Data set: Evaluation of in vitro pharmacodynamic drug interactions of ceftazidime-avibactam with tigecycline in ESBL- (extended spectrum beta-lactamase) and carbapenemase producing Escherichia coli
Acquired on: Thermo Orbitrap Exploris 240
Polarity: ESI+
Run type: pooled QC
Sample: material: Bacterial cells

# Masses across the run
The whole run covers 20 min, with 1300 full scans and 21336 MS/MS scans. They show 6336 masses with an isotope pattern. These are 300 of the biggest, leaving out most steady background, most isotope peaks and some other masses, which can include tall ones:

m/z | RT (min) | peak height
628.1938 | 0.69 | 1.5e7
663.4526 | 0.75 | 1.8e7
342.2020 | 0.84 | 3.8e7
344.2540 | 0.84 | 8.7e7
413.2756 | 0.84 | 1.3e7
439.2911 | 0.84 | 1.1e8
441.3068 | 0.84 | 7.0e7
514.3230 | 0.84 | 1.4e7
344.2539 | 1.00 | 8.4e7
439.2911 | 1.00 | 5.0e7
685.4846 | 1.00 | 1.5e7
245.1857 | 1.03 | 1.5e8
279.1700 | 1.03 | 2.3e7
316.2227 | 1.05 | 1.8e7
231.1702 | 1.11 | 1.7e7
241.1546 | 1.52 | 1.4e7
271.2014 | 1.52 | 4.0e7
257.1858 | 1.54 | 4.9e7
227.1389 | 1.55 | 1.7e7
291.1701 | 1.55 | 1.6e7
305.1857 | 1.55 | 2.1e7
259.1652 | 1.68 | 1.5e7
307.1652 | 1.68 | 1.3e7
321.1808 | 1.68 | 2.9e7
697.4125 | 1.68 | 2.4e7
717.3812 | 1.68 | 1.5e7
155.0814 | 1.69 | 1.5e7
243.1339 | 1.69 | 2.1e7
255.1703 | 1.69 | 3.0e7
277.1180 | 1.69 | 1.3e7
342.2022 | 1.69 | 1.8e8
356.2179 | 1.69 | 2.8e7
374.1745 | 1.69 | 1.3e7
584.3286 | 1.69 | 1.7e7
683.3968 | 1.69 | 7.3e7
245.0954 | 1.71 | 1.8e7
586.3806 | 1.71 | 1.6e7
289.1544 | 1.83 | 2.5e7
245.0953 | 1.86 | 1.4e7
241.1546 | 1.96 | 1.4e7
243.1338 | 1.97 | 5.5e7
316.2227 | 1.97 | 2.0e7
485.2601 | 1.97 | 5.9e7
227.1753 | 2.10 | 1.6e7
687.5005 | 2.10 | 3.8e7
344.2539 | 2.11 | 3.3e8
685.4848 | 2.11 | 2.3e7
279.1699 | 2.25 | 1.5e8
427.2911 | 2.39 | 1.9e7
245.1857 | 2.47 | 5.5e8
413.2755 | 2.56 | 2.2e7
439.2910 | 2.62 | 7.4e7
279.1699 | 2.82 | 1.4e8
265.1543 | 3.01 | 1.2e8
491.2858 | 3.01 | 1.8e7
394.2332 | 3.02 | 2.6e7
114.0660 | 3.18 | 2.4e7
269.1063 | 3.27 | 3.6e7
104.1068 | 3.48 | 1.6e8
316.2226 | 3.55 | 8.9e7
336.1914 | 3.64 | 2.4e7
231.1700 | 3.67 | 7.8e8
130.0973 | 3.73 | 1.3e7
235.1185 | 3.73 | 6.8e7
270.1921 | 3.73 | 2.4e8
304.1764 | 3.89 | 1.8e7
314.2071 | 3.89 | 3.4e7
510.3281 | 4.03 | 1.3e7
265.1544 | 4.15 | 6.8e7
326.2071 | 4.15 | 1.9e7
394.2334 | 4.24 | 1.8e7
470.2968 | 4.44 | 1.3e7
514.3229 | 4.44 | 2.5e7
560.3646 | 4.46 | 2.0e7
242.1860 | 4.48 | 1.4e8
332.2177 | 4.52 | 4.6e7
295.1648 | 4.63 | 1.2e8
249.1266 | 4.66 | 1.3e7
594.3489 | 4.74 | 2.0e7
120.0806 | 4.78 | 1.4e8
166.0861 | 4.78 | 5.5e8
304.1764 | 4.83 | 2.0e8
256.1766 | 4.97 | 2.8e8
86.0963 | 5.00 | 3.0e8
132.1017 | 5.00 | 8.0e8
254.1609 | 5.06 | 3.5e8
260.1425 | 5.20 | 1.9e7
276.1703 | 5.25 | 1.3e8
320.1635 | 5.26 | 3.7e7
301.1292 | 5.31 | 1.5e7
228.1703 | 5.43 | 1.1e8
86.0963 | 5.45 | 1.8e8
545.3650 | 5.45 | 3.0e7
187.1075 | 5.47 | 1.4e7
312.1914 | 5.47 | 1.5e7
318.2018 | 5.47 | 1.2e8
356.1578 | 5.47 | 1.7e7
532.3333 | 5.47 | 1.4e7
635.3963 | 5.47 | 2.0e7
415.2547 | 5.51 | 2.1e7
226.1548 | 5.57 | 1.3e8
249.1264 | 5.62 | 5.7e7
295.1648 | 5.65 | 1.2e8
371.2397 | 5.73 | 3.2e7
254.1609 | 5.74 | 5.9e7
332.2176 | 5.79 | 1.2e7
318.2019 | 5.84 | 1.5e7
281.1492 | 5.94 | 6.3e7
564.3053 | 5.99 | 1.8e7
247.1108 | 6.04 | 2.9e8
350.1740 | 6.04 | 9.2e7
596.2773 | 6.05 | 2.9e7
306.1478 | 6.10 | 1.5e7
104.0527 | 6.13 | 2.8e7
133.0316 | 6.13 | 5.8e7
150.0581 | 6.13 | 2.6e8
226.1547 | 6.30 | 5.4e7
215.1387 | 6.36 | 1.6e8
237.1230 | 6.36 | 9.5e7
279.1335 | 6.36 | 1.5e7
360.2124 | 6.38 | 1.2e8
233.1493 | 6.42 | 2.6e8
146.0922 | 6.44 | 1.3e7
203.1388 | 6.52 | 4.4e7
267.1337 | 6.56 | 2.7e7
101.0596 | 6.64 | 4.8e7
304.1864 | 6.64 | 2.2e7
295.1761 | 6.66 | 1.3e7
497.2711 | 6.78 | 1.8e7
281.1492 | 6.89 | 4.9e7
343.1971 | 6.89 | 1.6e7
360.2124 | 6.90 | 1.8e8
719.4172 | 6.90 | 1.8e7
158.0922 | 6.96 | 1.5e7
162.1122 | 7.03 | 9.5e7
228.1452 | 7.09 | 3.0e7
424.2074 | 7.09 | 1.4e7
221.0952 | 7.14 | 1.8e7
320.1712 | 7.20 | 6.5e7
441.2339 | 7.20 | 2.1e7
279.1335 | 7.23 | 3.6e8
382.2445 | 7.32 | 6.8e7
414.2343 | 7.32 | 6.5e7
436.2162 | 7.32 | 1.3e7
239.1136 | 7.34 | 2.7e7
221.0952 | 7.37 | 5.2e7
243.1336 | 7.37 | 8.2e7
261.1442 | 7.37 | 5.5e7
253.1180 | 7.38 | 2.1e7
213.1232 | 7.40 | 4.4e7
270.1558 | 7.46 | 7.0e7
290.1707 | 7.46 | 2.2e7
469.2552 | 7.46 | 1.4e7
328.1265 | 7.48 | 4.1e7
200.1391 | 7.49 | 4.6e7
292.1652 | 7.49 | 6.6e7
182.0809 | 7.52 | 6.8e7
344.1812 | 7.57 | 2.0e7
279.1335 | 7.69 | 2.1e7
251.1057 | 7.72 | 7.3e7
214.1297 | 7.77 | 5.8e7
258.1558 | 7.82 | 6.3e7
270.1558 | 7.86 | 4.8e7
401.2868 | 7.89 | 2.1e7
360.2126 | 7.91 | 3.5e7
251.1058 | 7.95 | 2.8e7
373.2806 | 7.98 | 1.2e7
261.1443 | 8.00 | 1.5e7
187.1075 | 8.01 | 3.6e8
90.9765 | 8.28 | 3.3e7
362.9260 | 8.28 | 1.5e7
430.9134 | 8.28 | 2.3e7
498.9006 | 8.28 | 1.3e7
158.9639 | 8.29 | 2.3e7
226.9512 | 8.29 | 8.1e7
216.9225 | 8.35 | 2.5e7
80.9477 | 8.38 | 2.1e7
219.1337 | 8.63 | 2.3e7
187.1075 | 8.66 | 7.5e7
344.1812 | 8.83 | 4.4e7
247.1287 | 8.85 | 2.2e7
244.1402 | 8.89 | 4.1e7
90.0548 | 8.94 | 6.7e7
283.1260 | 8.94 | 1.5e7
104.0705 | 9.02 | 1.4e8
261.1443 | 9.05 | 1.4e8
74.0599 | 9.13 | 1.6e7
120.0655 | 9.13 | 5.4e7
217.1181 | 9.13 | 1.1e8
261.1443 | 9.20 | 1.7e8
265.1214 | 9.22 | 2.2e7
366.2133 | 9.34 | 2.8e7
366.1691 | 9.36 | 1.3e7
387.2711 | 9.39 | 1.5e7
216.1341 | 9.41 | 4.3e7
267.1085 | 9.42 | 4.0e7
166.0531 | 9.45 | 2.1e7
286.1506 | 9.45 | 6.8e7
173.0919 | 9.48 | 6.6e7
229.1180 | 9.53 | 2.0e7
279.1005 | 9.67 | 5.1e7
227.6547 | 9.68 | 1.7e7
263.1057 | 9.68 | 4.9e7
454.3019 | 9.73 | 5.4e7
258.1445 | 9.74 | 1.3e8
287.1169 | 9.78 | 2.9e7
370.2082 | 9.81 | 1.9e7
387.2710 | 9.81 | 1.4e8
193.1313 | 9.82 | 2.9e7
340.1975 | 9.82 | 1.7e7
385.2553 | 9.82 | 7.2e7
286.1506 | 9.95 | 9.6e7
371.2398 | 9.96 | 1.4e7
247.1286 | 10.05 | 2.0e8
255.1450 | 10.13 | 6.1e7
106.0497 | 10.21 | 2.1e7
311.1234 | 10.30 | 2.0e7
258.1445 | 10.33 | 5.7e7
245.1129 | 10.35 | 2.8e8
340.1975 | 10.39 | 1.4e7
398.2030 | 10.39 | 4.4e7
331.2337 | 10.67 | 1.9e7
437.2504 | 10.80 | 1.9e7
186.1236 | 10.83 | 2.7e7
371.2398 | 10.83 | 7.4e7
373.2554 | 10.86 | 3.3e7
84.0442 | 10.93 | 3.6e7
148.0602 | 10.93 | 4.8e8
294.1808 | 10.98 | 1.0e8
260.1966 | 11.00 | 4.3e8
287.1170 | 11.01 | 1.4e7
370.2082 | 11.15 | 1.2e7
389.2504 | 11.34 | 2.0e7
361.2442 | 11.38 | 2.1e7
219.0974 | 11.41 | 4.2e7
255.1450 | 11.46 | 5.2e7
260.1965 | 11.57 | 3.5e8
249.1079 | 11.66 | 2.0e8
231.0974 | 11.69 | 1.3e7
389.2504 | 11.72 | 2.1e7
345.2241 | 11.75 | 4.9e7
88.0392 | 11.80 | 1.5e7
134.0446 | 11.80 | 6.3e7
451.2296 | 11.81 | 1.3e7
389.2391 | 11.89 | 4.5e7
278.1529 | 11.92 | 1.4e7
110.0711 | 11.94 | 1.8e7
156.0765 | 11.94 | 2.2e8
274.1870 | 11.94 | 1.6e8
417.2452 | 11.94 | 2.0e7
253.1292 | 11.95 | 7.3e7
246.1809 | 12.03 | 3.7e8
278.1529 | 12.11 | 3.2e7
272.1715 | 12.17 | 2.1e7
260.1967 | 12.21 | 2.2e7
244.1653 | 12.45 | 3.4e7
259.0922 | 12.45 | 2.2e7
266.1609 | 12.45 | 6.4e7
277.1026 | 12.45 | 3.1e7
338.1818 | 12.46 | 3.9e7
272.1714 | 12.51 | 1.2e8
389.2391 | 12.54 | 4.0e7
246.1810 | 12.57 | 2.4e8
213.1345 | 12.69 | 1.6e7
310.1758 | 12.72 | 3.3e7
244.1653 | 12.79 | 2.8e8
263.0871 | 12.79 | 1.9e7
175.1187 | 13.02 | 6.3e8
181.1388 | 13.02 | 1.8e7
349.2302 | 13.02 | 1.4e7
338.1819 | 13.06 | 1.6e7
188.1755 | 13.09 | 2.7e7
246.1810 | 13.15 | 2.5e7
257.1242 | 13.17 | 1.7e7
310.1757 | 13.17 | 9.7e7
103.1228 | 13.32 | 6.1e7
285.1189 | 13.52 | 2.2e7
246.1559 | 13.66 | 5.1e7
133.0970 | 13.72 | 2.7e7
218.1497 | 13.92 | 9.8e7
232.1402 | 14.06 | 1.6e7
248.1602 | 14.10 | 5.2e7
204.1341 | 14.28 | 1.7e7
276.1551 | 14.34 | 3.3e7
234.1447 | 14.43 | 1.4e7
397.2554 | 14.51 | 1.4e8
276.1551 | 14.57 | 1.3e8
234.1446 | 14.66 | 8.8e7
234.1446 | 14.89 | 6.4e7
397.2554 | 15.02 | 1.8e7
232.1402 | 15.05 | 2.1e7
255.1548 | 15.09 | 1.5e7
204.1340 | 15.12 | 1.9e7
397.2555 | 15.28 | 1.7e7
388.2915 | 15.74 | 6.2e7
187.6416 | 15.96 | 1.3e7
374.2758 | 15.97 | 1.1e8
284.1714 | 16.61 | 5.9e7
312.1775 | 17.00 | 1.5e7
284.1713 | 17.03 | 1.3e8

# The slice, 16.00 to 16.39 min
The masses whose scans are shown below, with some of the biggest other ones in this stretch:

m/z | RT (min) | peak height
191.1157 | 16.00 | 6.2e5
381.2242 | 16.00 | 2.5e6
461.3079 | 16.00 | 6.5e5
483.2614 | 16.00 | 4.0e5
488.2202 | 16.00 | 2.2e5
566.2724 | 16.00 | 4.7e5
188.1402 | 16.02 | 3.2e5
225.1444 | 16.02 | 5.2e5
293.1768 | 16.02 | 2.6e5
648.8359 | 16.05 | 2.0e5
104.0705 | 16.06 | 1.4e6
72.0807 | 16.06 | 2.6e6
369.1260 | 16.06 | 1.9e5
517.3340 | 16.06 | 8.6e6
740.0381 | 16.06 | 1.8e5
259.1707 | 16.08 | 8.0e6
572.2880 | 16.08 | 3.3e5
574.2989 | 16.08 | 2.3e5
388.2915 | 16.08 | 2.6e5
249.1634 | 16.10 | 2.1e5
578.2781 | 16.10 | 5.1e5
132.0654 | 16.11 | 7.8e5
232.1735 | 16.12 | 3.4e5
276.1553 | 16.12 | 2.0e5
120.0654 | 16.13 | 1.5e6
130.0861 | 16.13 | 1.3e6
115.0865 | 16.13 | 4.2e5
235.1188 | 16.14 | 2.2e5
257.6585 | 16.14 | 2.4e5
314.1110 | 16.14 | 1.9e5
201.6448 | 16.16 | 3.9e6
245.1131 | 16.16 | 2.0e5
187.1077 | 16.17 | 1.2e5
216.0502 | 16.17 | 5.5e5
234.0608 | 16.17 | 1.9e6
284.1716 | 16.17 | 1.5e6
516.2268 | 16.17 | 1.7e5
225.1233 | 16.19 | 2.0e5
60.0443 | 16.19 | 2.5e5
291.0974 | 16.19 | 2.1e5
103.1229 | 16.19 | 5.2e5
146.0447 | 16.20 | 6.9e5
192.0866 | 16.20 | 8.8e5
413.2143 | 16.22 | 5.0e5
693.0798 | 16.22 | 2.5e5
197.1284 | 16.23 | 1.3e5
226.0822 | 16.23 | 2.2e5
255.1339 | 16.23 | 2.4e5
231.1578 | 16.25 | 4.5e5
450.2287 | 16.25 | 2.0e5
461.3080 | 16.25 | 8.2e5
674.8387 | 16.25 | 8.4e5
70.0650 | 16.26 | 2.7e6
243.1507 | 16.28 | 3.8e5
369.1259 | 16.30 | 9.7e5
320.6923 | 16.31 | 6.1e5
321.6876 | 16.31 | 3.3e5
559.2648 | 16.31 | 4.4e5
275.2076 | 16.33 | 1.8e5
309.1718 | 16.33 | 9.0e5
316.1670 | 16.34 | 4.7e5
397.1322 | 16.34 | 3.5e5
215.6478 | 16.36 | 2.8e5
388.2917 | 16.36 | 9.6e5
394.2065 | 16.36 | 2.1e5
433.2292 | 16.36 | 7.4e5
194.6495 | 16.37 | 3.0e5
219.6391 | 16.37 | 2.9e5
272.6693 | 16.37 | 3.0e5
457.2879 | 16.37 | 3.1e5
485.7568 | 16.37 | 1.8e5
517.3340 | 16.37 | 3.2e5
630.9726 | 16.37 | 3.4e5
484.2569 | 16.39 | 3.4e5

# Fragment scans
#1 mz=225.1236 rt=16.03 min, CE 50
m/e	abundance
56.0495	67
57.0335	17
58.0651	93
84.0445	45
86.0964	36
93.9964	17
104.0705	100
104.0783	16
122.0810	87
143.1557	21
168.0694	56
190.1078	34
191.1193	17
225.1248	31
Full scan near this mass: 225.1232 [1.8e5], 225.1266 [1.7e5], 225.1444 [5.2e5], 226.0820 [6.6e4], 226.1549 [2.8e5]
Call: Ion formula C11H17N2O3+; adduct and structure open. (p = 0.98).
Annotated peaks:
56.0495 C3H6N+ (loss of C8H11NO3)
57.0335 C3H5O+ (loss of C8H12N2O2)
58.0651 C3H8N+ (loss of C8H9NO3)
84.0445 C4H6NO+ (loss of C7H11NO2)
86.0964 C5H12N+ (loss of C6H5NO3)
104.0705 C4H10NO2+ (loss of C7H7NO)
122.0810 C4H12NO3+ (loss of C7H5N)
225.1248 C11H17N2O3+ precursor

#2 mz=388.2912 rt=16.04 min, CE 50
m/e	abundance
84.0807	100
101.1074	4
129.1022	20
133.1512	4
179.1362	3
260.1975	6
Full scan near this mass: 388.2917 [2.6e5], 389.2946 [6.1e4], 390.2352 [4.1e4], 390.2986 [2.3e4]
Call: C18H38N5O4+; most likely C18H37N5O4 as [M+H]+. No structure assigned. (p = 0.97).
Annotated peaks:
84.0807 C5H10N+
129.1022 C6H13N2O+
260.1975 C12H26N3O3+ (loss of C6H12N2O)
Possible structures for C18H37N5O4 [M+H]+ (probability):
lysylleucyllysine, CC(C)CC(NC(=O)C(N)CCCCN)C(=O)NC(CCCCN)C(=O)O, p=13%
leucyllysyllysine, CC(C)CC(N)C(=O)NC(CCCCN)C(=O)NC(CCCCN)C(=O)O, p=4%
lysylisoleucyllysine, CCC(C)C(NC(=O)C(N)CCCCN)C(=O)NC(CCCCN)C(=O)O, p=4%
none of these, p=79%

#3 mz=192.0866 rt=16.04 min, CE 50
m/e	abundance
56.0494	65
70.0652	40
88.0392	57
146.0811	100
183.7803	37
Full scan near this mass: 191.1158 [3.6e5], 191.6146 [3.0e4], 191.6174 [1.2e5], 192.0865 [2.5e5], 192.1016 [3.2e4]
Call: C7H14NO5+; most likely C7H13NO5 as [M+H]+. No structure assigned. (p = 0.87).
Annotated peaks:
56.0494 C3H6N+ (loss of C4H8O5)
70.0652 C4H8N+ (loss of C3H6O5)
88.0392 C3H6NO2+ (loss of C4H8O3)
146.0811 C6H12NO3+ (loss of CH2O2)
Possible structures for C7H13NO5 [M+H]+ (probability):
2-[carboxymethyl(2-hydroxypropyl)amino]acetic acid, CC(O)CN(CC(=O)O)CC(=O)O, p=28%
3-[carboxymethyl(2-hydroxyethyl)amino]propanoic acid, O=C(O)CCN(CCO)CC(=O)O, p=8%
2-[carboxymethyl(3-hydroxypropyl)amino]acetic acid, O=C(O)CN(CCCO)CC(=O)O, p=5%
none of these, p=59%

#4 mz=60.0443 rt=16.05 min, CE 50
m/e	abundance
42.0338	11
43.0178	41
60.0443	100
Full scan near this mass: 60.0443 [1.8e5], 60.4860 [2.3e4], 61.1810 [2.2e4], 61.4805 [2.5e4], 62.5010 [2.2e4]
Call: [M+H]+ of C2H5NO; a weak lead is Acetamide, CC(N)=O or something close to it. (p = 0.52). Class: Carboximidic acids and derivatives.
Annotated peaks:
42.0338 C2H4N+ (loss of H2O)
43.0178 C2H3O+ (loss of NH3)
60.0443 C2H6NO+ precursor
Possible structures for C2H5NO [M+H]+ (probability):
Acetamide, CC(N)=O, p=48%
none of these, p=52%

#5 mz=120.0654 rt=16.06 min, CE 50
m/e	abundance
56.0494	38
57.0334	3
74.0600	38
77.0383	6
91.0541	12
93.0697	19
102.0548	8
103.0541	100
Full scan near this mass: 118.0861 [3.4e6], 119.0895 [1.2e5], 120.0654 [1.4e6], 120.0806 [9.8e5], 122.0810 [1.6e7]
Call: Ion formula C4H10NO3+; adduct and structure open.

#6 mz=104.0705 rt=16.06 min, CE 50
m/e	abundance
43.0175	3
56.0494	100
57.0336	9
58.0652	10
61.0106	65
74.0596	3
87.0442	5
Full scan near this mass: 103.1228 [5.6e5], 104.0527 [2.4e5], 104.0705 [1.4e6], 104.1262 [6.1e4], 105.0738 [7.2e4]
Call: C4H10NO2+; most likely C4H9NO2 as [M+H]+. No structure assigned. (p = 0.86).
Annotated peaks:
56.0494 C3H6N+ (loss of CH4O2)
57.0336 C3H5O+ (loss of CH5NO)
58.0652 C3H8N+ (loss of CH2O2)
87.0442 C4H7O2+ (loss of NH3)
Possible structures for C4H9NO2 [M+H]+ (probability):
(3-aminooxetan-3-yl)methanol, NC1(CO)COC1, p=11%
none of these, p=89%

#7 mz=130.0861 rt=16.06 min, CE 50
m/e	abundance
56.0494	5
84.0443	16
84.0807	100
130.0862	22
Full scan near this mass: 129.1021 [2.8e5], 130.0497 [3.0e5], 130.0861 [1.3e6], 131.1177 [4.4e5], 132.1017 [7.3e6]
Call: Tentatively Pipecolic acid, O=C(O)C1CCCCN1 (C6H11NO2, [M+H]+). (p = 0.70).
Annotated peaks:
56.0494 C3H6N+ (loss of C3H6O2)
84.0443 C4H6NO+ (loss of C2H6O)
84.0807 C5H10N+ (loss of CH2O2)
130.0862 C6H12NO2+ precursor
Possible structures for C6H11NO2 [M+H]+ (probability):
Pipecolic acid, O=C(O)C1CCCCN1, p=70%
none of these, p=30%

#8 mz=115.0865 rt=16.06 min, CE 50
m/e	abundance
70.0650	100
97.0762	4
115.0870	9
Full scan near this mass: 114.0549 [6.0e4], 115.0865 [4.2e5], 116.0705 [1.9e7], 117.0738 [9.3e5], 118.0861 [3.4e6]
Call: Ion formula C5H11N2O+; adduct and structure open. (p = 1.00).
Annotated peaks:
70.0650 C4H8N+ (loss of CH3NO)
97.0762 C5H9N2+ (loss of H2O)
115.0870 C5H11N2O+ precursor
Possible structures (probability):
3-aminopiperidin-2-one, NC1CCCNC1=O as [M+H]+, p=27%
Ornithine, NCCCC(N)C(=O)O as [M+H-H2O]+, p=27%
prolinamide, NC(=O)C1CCCN1 as [M+H]+, p=7%
none of these, p=39%

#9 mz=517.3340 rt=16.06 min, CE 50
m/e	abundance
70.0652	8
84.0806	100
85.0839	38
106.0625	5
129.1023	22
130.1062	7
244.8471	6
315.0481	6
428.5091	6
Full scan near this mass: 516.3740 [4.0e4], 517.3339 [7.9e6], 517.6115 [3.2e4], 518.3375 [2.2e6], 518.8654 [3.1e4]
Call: C23H45N6O7+; most likely C23H44N6O7 as [M+H]+. No structure assigned. This scan alone may not settle the call. (p = 0.93).
Annotated peaks:
70.0652 C4H8N+
84.0806 C5H10N+
129.1023 C6H13N2O+

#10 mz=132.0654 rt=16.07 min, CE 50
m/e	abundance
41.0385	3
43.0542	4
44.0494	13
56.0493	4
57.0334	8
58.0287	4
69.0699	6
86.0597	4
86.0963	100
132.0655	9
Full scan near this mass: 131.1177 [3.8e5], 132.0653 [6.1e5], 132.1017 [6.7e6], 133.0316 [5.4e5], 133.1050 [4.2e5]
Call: Ion formula C5H10NO3+; adduct and structure open. Some main peaks are unassigned, so the spectrum may be mixed. The spectrum may be mixed.

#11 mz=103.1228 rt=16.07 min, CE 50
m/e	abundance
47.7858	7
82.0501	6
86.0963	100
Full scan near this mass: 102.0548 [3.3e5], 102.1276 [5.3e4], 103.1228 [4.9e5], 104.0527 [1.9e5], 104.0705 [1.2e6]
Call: C5H15N2+; most likely C5H14N2 as [M+H]+. No structure assigned. (p = 0.87). Class: Organonitrogen compounds. This scan alone may not settle the call.
Annotated peaks:
86.0963 C5H12N+ (loss of NH3)

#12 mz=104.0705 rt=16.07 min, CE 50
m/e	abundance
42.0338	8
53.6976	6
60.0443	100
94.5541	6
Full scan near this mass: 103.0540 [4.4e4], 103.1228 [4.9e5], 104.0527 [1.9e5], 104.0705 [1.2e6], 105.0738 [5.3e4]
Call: Ion formula C4H10NO2+; adduct and structure open. (p = 0.99).
Annotated peaks:
42.0338 C2H4N+ (loss of C2H6O2)
60.0443 C2H6NO+ (loss of C2H4O)

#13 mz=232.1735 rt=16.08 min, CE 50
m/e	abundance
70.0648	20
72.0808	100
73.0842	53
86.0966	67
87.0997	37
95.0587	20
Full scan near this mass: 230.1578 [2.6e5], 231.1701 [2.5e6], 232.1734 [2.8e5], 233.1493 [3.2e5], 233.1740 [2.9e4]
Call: [M+H]+ of C11H22N2O3; a weak lead is ValylIsoleucine, CCC(C)C(NC(=O)C(N)C(C)C)C(=O)O or something close to it. (p = 0.51) Class: Carboxylic acids and derivatives. The selected precursor is its M+1 isotope peak.

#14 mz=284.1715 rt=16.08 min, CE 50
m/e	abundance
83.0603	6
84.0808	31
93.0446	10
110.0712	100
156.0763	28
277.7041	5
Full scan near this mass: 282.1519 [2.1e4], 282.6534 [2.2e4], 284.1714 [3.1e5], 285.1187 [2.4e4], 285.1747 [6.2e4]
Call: [M+H]+ of C12H21N5O3; a weak lead is Histidinyl-Lysine, NCCCCC(NC(=O)C(N)Cc1c[nH]cn1)C(=O)O or something close to it. (p = 0.51).
Annotated peaks:
83.0603 C4H7N2+
84.0808 C5H10N+
93.0446 C5H5N2+ (loss of C7H17N3O3)
110.0712 C5H8N3+ (loss of C7H14N2O3)
156.0763 C6H10N3O2+ (loss of C6H12N2O)
Possible structures for C12H21N5O3 [M+H]+ (probability):
Histidinyl-Lysine, NCCCCC(NC(=O)C(N)Cc1c[nH]cn1)C(=O)O, p=33%
lysylhistidine, NCCCCC(N)C(=O)NC(Cc1cnc[nH]1)C(=O)O, p=14%
none of these, p=53%

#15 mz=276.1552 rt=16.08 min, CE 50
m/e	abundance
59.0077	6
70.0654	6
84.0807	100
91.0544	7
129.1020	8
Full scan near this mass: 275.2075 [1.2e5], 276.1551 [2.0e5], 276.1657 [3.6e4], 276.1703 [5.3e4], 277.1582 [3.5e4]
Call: [M+H]+ of C11H21N3O5; a weak lead is lysylglutamic acid, NCCCCC(N)C(=O)NC(CCC(=O)O)C(=O)O or something close to it. (p = 0.52).
Annotated peaks:
70.0654 C4H8N+
84.0807 C5H10N+ (loss of C6H12N2O5)
91.0544 C7H7+
129.1020 C6H13N2O+ (loss of C5H9NO4)

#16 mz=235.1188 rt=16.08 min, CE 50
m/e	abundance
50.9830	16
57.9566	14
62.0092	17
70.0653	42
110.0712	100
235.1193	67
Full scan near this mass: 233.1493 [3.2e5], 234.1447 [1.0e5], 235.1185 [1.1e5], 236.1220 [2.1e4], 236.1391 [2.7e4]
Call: Likely Cyclo(his-pro), O=C1C(Cc2cnc[nH]2)N=C(O)C2CCCN12 (C11H14N4O2, [M+H]+). (p = 0.90).
Annotated peaks:
70.0653 C4H8N+ pyrrolinium (proline/pyrrolidine immonium)
110.0712 C5H8N3+ histidine immonium
235.1193 C11H15N4O2+ precursor
Possible structures for C11H14N4O2 [M+H]+ (probability):
Cyclo(his-pro), O=C1C(Cc2cnc[nH]2)N=C(O)C2CCCN12, p=90%
none of these, p=10%

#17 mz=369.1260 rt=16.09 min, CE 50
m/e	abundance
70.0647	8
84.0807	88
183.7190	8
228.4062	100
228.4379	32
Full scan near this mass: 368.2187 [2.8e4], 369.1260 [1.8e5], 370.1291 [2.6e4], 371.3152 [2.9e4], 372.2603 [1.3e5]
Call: Best ion formula, uncertain: C12H25N4O5S2+. This scan alone may not settle the call. Some main peaks are unassigned, so the spectrum may be mixed.

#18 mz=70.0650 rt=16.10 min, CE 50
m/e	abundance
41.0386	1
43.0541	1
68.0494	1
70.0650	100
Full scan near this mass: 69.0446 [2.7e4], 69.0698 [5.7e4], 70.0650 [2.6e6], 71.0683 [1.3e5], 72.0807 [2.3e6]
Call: Ion formula C4H8N+; adduct and structure open. Possibly formed in the source. (p = 0.99).
Annotated peaks:
41.0386 C3H5+ (loss of CH3N)
43.0541 C3H7+ (loss of HCN)
70.0650 C4H8N+ precursor

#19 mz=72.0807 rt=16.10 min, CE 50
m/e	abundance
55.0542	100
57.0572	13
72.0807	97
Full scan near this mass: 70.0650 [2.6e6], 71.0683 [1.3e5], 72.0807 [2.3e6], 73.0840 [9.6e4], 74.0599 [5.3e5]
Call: Ion formula C4H10N+; adduct and structure open. Possibly formed in the source. (p = 1.00).
Annotated peaks:
55.0542 C4H7+ (loss of NH3)
72.0807 C4H10N+ precursor

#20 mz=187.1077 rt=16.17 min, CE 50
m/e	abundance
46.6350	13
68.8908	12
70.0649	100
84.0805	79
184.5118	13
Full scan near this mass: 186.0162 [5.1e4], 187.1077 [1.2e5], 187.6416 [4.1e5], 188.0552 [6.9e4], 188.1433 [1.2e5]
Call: C8H15N2O3+; most likely C8H14N2O3 as [M+H]+. No structure assigned. (p = 0.84).
Annotated peaks:
70.0649 C4H8N+ (loss of C4H7NO3)
84.0805 C5H10N+ (loss of C3H5NO3)
Possible structures for C8H14N2O3 [M+H]+ (probability):
Alanyl-proline, CC(N)C(=O)N1CCCC1C(=O)O, p=32%
none of these, p=68%

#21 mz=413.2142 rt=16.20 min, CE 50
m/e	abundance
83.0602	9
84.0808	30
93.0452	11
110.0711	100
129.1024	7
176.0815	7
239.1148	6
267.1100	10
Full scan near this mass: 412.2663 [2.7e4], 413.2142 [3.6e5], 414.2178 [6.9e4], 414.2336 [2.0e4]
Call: [M+H]+ of C17H28N6O6; a weak lead is NCCCCC(NC(=O)C(N)Cc1cnc[nH]1)C(=O)NC(CCC(=O)O)C(=O)O or something close to it. (p = 0.59).
Annotated peaks:
83.0602 C4H7N2+
84.0808 C5H10N+
93.0452 C5H5N2+
110.0711 C5H8N3+
129.1024 C6H13N2O+
176.0815 C9H10N3O+
267.1100 C13H17NO5+•

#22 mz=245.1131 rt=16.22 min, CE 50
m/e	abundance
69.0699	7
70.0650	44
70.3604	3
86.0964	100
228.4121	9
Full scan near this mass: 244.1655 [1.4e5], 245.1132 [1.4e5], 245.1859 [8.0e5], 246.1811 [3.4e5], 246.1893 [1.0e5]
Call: Best ion formula, uncertain: C10H17N2O5+. (p = 0.63) The spectrum may be mixed.
Annotated peaks:
69.0699 C5H9+ (loss of C5H8N2O5)
70.0650 C4H8N+ (loss of C6H9NO5)
86.0964 C5H12N+ (loss of C5H5NO5)
Possible structures for C10H16N2O5 [M+H]+ (probability):
Prolylglutamic acid, O=C(O)CCC(NC(=O)C1CCCN1)C(=O)O, p=13%
Glu-Pro, NC(CCC(=O)O)C(=O)N1CCCC1C(=O)O, p=3%
none of these, p=84%

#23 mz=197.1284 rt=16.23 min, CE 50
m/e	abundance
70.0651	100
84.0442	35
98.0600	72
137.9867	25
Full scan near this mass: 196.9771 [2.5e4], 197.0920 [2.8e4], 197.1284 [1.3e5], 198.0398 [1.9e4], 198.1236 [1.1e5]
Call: Ion formula C10H17N2O2+; adduct and structure open. Possibly formed in the source. (p = 0.93).
Annotated peaks:
70.0651 C4H8N+ (loss of C6H9NO2)
84.0442 C4H6NO+ (loss of C6H11NO)
98.0600 C5H8NO+ (loss of C5H9NO)

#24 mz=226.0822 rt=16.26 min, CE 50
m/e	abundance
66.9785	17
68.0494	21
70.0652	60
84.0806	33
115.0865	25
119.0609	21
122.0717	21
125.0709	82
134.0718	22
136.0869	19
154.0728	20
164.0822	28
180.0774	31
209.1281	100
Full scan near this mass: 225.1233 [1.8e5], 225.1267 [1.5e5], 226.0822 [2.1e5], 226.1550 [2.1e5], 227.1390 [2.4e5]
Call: Best ion formula, uncertain: C9H12N3O4+. (p = 0.50) The spectrum may be mixed.
Annotated peaks:
68.0494 C4H6N+ (loss of C5H6N2O4)
70.0652 C4H8N+ (loss of C5H4N2O4)
84.0806 C5H10N+ (loss of C4H2N2O4)
119.0609 C7H7N2+ (loss of C2H5NO4)
122.0717 C6H8N3+ (loss of C3H4O4)
125.0709 C6H9N2O+ (loss of C3H3NO3)
134.0718 C7H8N3+ (loss of C2H4O4)
136.0869 C7H10N3+ (loss of C2H2O4)
154.0728 C7H10N2O2+•
164.0822 C8H10N3O+ (loss of CH2O3)
180.0774 C8H10N3O2+ (loss of CH2O2)

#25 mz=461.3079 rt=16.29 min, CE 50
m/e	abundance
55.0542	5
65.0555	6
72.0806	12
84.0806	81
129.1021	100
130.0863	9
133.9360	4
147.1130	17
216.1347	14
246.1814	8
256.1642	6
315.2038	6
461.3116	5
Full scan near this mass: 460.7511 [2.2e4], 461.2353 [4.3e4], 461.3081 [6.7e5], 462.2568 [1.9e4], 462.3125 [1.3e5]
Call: C20H41N6O6+; most likely C20H40N6O6 as [M+H]+. No structure assigned. (p = 0.99).
Annotated peaks:
55.0542 C4H7+
72.0806 C4H10N+
84.0806 C5H10N+
129.1021 C6H13N2O+
130.0863 C6H12NO2+
147.1130 C6H15N2O2+
216.1347 C9H18N3O3+
246.1814 C11H24N3O3+
461.3116 C20H41N6O6+ precursor
Possible structures for C20H40N6O6 [M+H]+ (probability):
CC(C)C(NC(=O)C(CCCCN)NC(=O)C(N)CO)C(=O)NC(CCCCN)C(=O)O (in silico), p=19%
none of these, p=81%

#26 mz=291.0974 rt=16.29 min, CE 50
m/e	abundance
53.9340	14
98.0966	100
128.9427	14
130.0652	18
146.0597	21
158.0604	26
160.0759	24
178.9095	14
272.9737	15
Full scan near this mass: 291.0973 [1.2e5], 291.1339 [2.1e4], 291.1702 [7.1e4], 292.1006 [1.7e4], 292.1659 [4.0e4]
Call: Ion formula C14H15N2O5+; adduct and structure open. This scan alone may not settle the call.

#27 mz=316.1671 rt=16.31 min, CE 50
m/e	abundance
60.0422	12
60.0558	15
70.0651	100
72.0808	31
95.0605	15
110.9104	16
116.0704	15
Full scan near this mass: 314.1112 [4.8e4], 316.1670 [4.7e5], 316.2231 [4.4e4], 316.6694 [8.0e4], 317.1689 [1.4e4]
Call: Fragments with one fitting formula: 116.0704 C5H10NO2+, 95.0605 C5H7N2+, 72.0808 C4H10N+, 70.0651 C4H8N+. Possible markers: 70.0651 (proline immonium). Formula: undetermined. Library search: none.

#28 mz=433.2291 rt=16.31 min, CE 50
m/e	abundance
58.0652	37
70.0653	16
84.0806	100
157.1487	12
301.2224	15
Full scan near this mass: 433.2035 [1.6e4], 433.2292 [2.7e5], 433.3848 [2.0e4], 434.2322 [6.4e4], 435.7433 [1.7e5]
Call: Fragments with one fitting formula: 84.0806 C5H10N+, 70.0653 C4H8N+, 58.0652 C3H8N+. Possible markers: 84.0806 (lysine or pipecolate immonium), 70.0653 (proline immonium). Formula candidates: C18H33N4O8+, score 0.42. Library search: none.

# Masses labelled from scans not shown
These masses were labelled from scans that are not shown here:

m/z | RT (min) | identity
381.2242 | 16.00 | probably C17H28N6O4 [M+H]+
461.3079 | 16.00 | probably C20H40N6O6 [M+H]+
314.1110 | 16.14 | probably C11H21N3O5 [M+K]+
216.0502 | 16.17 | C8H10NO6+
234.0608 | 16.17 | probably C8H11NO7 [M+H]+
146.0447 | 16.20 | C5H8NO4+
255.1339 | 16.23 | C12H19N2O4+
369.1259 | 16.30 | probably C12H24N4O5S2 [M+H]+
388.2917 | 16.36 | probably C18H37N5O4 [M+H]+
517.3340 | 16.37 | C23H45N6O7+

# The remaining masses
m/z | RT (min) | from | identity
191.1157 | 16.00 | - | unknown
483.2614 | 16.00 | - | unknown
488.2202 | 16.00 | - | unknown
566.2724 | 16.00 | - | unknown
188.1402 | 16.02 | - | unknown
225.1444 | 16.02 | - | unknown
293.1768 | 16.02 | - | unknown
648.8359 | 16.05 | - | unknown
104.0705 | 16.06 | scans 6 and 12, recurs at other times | probably C4H9NO2 [M+H]+ (perhaps background, or a peak's tail)
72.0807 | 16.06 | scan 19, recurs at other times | C4H10N+ (perhaps background, or a peak's tail)
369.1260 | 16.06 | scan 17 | tentatively C12H25N4O5S2+ (the spectrum may be mixed)
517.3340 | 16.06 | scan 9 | probably C23H44N6O7 [M+H]+
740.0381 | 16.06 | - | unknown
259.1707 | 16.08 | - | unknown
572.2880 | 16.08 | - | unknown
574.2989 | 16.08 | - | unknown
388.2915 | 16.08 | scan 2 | probably C18H37N5O4 [M+H]+
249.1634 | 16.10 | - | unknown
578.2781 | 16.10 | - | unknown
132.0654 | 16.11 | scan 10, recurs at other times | probably C5H10NO3+ (the spectrum may be mixed) (perhaps background, or a peak's tail)
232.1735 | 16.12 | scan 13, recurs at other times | perhaps an isotope peak of C11H23N2O3+ (perhaps background, or a peak's tail)
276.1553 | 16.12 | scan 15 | tentatively lysylglutamic acid or an isomer, C11H21N3O5 [M+H]+
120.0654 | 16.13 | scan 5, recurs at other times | probably C4H10NO3+ (perhaps background, or a peak's tail)
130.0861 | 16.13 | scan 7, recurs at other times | tentatively Pipecolic acid, C6H11NO2 [M+H]+ (perhaps background, or a peak's tail)
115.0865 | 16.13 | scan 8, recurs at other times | C5H11N2O+ (perhaps background, or a peak's tail)
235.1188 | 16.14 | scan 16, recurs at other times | likely Cyclo(his-pro), C11H14N4O2 [M+H]+ (perhaps background, or a peak's tail)
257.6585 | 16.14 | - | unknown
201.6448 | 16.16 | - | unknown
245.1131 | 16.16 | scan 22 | tentatively C10H17N2O5+ (the spectrum may be mixed)
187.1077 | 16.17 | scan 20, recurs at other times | probably C8H14N2O3 [M+H]+ (perhaps background, or a peak's tail)
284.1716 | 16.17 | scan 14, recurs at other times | tentatively Histidinyl-Lysine or an isomer, C12H21N5O3 [M+H]+ (perhaps background, or a peak's tail)
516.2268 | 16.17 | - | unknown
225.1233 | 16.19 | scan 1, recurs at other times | C11H17N2O3+ (perhaps background, or a peak's tail)
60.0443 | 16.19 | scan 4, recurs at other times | tentatively Acetamide or an isomer, C2H5NO [M+H]+ (perhaps background, or a peak's tail)
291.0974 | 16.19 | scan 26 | probably C14H15N2O5+
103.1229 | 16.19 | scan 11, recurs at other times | probably C5H14N2 [M+H]+ (perhaps background, or a peak's tail)
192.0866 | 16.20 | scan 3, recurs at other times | probably C7H13NO5 [M+H]+ (perhaps background, or a peak's tail)
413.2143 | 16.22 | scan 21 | tentatively NCCCCC(NC(=O)C(N)Cc1cnc[nH]1)C(=O)NC(CCC(=O)O)C(=O)O or an isomer, C17H28N6O6 [M+H]+
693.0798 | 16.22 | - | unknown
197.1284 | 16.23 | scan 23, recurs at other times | C10H17N2O2+ (perhaps background, or a peak's tail)
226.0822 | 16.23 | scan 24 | tentatively C9H12N3O4+ (the spectrum may be mixed)
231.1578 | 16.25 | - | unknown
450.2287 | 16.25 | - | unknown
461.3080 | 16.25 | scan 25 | probably C20H40N6O6 [M+H]+
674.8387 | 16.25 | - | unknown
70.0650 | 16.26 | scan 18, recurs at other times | C4H8N+ (perhaps background, or a peak's tail)
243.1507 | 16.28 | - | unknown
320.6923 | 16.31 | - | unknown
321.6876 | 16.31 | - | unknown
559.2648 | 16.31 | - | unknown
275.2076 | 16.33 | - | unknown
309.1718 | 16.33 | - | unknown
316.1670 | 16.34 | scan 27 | unknown
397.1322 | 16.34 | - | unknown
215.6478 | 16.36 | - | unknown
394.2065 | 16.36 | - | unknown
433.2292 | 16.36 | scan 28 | unknown
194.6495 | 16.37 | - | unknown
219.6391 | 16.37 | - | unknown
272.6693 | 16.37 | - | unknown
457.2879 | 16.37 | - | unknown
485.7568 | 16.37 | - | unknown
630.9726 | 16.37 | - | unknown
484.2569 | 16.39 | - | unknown